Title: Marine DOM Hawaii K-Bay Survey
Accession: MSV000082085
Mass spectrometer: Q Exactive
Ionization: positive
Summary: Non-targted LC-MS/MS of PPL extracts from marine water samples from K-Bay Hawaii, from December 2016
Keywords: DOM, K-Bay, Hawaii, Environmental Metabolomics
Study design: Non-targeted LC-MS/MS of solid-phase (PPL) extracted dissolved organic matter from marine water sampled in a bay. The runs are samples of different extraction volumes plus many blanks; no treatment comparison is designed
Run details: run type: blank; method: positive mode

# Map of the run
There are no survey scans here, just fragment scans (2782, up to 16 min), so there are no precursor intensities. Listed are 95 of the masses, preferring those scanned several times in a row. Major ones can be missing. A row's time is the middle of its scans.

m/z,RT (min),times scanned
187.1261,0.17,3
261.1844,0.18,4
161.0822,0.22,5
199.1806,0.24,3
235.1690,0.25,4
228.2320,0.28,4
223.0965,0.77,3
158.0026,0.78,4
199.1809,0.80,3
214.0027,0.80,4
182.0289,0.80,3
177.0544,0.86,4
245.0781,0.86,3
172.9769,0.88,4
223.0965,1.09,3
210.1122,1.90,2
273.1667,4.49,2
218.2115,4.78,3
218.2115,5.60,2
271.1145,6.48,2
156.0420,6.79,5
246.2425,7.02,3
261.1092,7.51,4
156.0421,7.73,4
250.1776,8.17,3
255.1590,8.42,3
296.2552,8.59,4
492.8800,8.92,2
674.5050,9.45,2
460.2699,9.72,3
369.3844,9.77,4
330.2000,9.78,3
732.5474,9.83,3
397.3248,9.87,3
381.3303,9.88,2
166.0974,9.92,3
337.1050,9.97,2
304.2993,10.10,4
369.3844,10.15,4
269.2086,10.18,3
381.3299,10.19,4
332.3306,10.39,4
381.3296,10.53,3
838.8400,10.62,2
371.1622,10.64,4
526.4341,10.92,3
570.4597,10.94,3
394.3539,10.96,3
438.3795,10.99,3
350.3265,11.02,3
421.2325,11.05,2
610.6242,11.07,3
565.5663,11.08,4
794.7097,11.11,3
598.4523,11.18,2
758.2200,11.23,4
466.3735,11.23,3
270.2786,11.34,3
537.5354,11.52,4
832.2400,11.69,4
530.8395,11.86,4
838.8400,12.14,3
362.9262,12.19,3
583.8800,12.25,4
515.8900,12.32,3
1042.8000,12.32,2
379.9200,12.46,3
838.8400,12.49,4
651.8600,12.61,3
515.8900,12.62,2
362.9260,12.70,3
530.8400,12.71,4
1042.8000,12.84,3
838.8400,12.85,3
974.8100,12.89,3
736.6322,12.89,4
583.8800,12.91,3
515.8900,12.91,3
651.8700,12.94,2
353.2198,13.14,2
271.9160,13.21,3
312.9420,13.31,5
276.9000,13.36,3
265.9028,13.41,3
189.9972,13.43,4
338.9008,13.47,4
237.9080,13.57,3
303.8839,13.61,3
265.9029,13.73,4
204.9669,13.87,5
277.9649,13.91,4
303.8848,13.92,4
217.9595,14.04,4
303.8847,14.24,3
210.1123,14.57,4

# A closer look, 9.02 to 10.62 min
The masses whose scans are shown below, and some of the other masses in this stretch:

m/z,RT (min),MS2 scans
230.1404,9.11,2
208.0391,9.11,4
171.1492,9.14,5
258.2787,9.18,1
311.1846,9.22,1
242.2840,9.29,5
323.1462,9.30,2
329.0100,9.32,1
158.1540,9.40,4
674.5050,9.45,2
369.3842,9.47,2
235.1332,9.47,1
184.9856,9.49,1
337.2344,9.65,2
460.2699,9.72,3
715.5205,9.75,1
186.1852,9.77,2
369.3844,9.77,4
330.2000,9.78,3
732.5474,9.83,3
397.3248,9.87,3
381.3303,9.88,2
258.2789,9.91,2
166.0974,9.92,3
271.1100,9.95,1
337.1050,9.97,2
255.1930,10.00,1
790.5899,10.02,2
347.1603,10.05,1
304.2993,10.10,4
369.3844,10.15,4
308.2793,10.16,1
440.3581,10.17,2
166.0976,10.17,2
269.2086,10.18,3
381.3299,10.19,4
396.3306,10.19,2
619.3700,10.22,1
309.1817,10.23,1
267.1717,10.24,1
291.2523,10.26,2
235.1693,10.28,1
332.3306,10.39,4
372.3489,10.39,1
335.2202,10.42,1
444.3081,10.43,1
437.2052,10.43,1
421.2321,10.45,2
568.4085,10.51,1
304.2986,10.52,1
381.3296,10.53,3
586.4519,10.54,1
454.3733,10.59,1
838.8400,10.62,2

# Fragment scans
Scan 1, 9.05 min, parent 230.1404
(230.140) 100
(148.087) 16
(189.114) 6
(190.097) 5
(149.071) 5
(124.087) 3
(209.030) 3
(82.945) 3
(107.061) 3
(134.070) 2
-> Best ion formula, uncertain: C12H16N5+. Estimated probability 0.66.
Peaks:
- 230.140 precursor
- 189.114 C10H13N4+
- 148.087 C8H10N3+
- 124.087 C6H10N3+
- 107.061 C6H7N2+

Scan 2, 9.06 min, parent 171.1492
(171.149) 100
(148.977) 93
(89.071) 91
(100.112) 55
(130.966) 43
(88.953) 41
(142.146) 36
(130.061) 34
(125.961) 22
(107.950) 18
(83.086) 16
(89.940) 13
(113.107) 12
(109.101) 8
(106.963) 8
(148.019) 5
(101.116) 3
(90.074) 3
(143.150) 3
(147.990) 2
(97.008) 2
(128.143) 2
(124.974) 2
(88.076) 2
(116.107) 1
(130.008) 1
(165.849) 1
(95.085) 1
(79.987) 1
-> Ion C9H19N2O+, likely [M+H]+ of C9H18N2O; structure open.

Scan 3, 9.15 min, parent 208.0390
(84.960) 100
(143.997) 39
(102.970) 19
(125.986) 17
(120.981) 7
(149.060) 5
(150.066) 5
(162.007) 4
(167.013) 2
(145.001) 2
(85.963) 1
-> Reads as calcium adduct ion (CaC7H10N3O2+). Estimated probability 0.80.

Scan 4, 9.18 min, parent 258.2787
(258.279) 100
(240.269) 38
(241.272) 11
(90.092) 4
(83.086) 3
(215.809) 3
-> A weak lead: SPB 16:0;O, C16H35NO, [M+H]+. Estimated probability 0.56.
Peaks:
- 258.279 precursor
- 240.269 C16H34N+
- 90.092 C4H12NO+
- 83.086 C6H11+

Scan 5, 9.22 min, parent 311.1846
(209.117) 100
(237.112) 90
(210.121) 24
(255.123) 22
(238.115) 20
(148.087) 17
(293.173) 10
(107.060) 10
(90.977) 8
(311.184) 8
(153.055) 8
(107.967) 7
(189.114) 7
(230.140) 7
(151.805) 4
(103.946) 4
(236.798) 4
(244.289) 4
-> Ion C17H27O5+, likely [M+H]+ of C17H26O5; structure open. Estimated probability 0.79.
Peaks:
- 311.184 precursor
- 293.173 C17H25O4+
- 255.123 C13H19O5+
- 237.112 C13H17O4+
- 209.117 C12H17O3+
- 153.055 C8H9O3+
- 148.087 C10H12O+•

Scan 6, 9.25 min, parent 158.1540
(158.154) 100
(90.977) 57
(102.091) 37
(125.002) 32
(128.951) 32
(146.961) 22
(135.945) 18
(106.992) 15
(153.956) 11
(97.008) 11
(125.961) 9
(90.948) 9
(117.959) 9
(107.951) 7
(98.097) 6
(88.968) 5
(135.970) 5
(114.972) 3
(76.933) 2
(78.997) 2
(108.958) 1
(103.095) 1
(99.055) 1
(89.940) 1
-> Ion C9H20NO+, likely [M+H]+ of C9H19NO; structure open. Some main peaks are unassigned, so the spectrum may be mixed.

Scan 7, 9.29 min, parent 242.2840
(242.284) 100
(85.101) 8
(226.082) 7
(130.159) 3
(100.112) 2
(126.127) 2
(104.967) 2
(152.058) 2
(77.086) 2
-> Composition C16H36N+; not identified further.

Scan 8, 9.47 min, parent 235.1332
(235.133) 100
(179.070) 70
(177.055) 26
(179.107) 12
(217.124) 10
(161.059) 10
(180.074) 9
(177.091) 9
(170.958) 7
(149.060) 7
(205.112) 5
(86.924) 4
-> Composition C14H19O3+; not identified further. Estimated probability 1.00.
Peaks:
- 235.133 precursor
- 217.124 C14H17O2+
- 179.107 C11H15O2+
- 179.070 C10H11O3+
- 177.091 C11H13O2+
- 177.055 C10H9O3+
- 161.059 C10H9O2+
- 149.060 C9H9O2+

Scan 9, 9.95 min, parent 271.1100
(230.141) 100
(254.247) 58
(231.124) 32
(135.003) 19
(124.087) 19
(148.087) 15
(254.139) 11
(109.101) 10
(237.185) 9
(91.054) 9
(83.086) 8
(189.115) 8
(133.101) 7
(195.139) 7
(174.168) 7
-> No confident formula. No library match.

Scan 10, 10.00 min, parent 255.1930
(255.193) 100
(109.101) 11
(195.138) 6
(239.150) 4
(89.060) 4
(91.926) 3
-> Ion C13H28NaO3+, likely [M+Na]+ of C13H28O3; structure open. This ion alone may not settle the call. Estimated probability 0.92.
Peaks:
- 255.193 precursor
- 109.101 C8H13+

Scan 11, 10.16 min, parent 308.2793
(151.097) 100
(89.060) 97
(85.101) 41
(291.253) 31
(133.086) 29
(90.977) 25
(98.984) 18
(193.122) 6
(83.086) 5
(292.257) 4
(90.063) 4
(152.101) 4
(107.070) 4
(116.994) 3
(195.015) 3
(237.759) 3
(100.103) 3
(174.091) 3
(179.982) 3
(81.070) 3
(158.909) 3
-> Ion C16H38NO4+, likely [M+NH4]+ of C16H34O4; structure open. Estimated probability 0.95.
Possible structures for C16H34O4 [M+NH4]+ (probability):
- 2-[2-(2-decoxyethoxy)ethoxy]ethanol, CCCCCCCCCCOCCOCCOCCO: 0.49
- 2-[2-[2-(8-methylnonoxy)ethoxy]ethoxy]ethanol, CC(C)CCCCCCCOCCOCCOCCO: 0.14
- 2-[2-[2-(3-methylnonoxy)ethoxy]ethoxy]ethanol, CCCCCCC(C)CCOCCOCCOCCO: 0.06
- 2-[2-[2-(7-methylnonoxy)ethoxy]ethoxy]ethanol, CCC(C)CCCCCCOCCOCCOCCO: 0.04
- none of these: 0.27
Peaks:
- 291.253 C16H35O4+
- 151.097 C6H15O4+
- 85.101 C6H13+
- 83.086 C6H11+

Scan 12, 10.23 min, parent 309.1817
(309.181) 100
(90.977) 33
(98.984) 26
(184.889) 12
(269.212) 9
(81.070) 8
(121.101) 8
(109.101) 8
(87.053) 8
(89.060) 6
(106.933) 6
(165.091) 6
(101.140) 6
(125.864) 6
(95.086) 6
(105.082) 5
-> Composition C19H26NaO2+; not identified further. This ion alone may not settle the call.

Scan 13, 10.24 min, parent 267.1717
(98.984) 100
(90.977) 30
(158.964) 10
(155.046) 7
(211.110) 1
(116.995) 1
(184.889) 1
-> Best structure, with high confidence: Tributyl phosphate, CCCCOP(=O)(OCCCC)OCCCC (C12H27O4P, [M+H]+). Estimated probability 0.93. Class: Organic phosphoric acids and derivatives.
Possible structures for C12H27O4P [M+H]+ (probability):
- Tributyl phosphate, CCCCOP(=O)(OCCCC)OCCCC: 0.93
- none of these: 0.07
Peaks:
- 155.046 C4H12O4P+
- 98.984 H4O4P+

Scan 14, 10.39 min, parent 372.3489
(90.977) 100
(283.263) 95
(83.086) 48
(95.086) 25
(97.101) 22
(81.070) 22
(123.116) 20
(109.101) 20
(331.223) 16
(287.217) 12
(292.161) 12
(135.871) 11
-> Composition C22H46NO3+; not identified further. Estimated probability 1.00.
Possible structures for C22H42O3 [M+NH4]+ (probability):
- 6-heptadecyl-4-hydroxyoxan-2-one, CCCCCCCCCCCCCCCCCC1CC(O)CC(=O)O1: 0.10
- none of these: 0.90
Peaks:
- 283.263 C18H35O2+
- 123.116 C9H15+
- 109.101 C8H13+
- 97.101 C7H13+
- 95.086 C7H11+
- 83.086 C6H11+
- 81.070 C6H9+

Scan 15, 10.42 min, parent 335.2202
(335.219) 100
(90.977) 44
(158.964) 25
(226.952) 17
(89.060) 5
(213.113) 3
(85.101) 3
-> No confident formula. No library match.

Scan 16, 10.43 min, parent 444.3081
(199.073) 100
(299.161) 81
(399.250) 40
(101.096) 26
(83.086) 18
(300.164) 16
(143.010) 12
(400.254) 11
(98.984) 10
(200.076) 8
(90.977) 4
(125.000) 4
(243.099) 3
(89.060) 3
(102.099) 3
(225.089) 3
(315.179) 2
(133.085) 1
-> Ion C20H47NO7P+, likely [M+NH4]+ of C20H43O7P; structure open. Estimated probability 0.85.
Possible structures for C20H43O7P [M+NH4]+ (probability):
- CCCCCCOCCOP(=O)(OCCOCCCC)OCCOCCCC (in silico): 0.10
- none of these: 0.90
Peaks:
- 399.250 C18H40O7P+
- 299.161 C12H28O6P+
- 199.073 C6H16O5P+
- 143.010 C2H8O5P+
- 101.096 C6H13O+
- 98.984 H4O4P+
- 83.086 C6H11+

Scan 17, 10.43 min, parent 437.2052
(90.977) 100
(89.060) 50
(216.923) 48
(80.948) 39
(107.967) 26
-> Best ion formula, uncertain: C18H39KO7P+. This ion alone may not settle the call.

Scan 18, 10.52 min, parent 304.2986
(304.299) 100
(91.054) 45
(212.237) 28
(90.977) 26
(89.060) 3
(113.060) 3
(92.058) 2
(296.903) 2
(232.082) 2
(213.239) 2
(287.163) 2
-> Best ion formula, uncertain: C21H38N+. This scan alone may not settle the call. Estimated probability 0.84.
Possible structures for C21H38N [M]+ (probability):
- Benzododecinium, CCCCCCCCCCCC[N+](C)(C)Cc1ccccc1: 0.18
- none of these: 0.82
Peaks:
- 304.299 precursor
- 212.237 C14H30N+
- 91.054 C7H7+

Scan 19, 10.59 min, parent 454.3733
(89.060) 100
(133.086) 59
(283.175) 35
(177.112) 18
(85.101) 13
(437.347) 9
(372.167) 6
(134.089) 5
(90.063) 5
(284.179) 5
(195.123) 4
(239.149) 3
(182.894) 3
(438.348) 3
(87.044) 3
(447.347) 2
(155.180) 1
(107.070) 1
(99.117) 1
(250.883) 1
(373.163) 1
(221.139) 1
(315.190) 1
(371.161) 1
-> Ion C23H52NO7+, likely [M+NH4]+ of C23H48O7; structure open. Estimated probability 0.96. Class: Organooxygen compounds.
Possible structures for C23H48O7 [M+NH4]+ (probability):
- CCCCCCCCCCCOCCOCCOCCOCCOCCOCCO: 0.13
- CCCCCCCCCC(C)OCCOCCOCCOCCOCCOCCO (in silico): 0.11
- CCCCCCC(CCCC)OCCOCCOCCOCCOCCOCCO: 0.03
- CCCCCCCCC(CC)OCCOCCOCCOCCOCCOCCO (in silico): 0.03
- none of these: 0.70
Peaks:
- 437.347 C23H49O7+
- 283.175 C12H27O7+
- 195.123 C8H19O5+
- 177.112 C8H17O4+
- 133.086 C6H13O3+
- 89.060 C4H9O2+
- 85.101 C6H13+

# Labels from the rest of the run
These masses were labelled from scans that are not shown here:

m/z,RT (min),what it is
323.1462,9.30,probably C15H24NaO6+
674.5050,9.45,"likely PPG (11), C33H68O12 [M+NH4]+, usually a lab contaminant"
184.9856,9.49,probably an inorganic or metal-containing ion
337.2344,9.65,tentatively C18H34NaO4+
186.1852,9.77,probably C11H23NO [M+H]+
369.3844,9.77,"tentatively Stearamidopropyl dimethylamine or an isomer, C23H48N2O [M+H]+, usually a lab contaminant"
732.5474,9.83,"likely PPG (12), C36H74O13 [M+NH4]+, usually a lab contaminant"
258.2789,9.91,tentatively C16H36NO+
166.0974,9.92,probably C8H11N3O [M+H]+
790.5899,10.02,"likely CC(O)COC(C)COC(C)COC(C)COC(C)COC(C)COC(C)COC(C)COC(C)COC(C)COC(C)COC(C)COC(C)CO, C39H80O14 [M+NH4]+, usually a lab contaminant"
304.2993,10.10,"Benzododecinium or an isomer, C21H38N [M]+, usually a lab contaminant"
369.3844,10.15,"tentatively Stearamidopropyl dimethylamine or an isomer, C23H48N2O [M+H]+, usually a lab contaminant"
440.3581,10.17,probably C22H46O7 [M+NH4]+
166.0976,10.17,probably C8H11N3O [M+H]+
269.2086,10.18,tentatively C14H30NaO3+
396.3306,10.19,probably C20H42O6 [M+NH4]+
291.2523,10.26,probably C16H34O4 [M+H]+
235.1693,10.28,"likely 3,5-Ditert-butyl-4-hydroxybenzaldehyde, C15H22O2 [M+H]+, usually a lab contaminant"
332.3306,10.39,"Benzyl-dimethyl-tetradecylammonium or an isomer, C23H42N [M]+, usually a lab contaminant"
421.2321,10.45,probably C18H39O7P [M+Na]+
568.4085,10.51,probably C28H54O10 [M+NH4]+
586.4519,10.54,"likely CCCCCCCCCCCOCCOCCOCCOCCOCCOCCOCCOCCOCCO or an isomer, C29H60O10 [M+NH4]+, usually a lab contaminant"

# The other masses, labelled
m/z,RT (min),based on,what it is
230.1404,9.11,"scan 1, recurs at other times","tentatively C12H16N5+ (perhaps background, or a peak's tail)"
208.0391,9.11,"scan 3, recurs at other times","probably a calcium adduct ion (perhaps background, or a peak's tail)"
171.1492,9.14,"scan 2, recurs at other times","probably C9H18N2O [M+H]+ (perhaps background, or a peak's tail)"
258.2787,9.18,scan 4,"tentatively SPB 16:0;O, C16H35NO [M+H]+"
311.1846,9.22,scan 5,probably C17H26O5 [M+H]+
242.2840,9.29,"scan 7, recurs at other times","probably C16H36N+ (perhaps background, or a peak's tail)"
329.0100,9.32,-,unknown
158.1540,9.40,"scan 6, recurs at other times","probably C9H19NO [M+H]+ (the spectrum may be mixed) (perhaps background, or a peak's tail)"
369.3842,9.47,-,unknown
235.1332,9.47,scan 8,C14H19O3+
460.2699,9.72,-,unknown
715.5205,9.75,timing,"probably [M+H]+ of the molecule that gives 732.5474 (likely PPG (12)), usually a lab contaminant"
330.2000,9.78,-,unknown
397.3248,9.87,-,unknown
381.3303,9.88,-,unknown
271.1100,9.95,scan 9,unknown
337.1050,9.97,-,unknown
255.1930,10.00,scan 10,probably C13H28O3 [M+Na]+
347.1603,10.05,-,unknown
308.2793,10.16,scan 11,probably C16H34O4 [M+NH4]+
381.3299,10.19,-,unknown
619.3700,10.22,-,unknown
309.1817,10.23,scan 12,probably C19H26NaO2+
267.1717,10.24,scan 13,"Tributyl phosphate, C12H27O4P [M+H]+, usually a lab contaminant"
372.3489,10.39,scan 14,C22H46NO3+
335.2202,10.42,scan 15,unknown
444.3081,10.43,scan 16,probably C20H43O7P [M+NH4]+
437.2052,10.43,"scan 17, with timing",probably [M+K]+ of the molecule that gives 421.2321 (C18H39O7P)
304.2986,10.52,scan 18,tentatively C21H38N+
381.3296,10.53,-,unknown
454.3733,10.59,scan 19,probably C23H48O7 [M+NH4]+
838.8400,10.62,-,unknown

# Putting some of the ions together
- At 9.83 min, 2 masses probably come from one molecule, likely PPG (12) (C36H74O13), usually a lab contaminant: 732.5474 [M+NH4]+ and 715.5205 [M+H]+.
- At 10.45 min, 2 masses probably come from one molecule, C18H39O7P: 421.2321 [M+Na]+ and 437.2052 [M+K]+.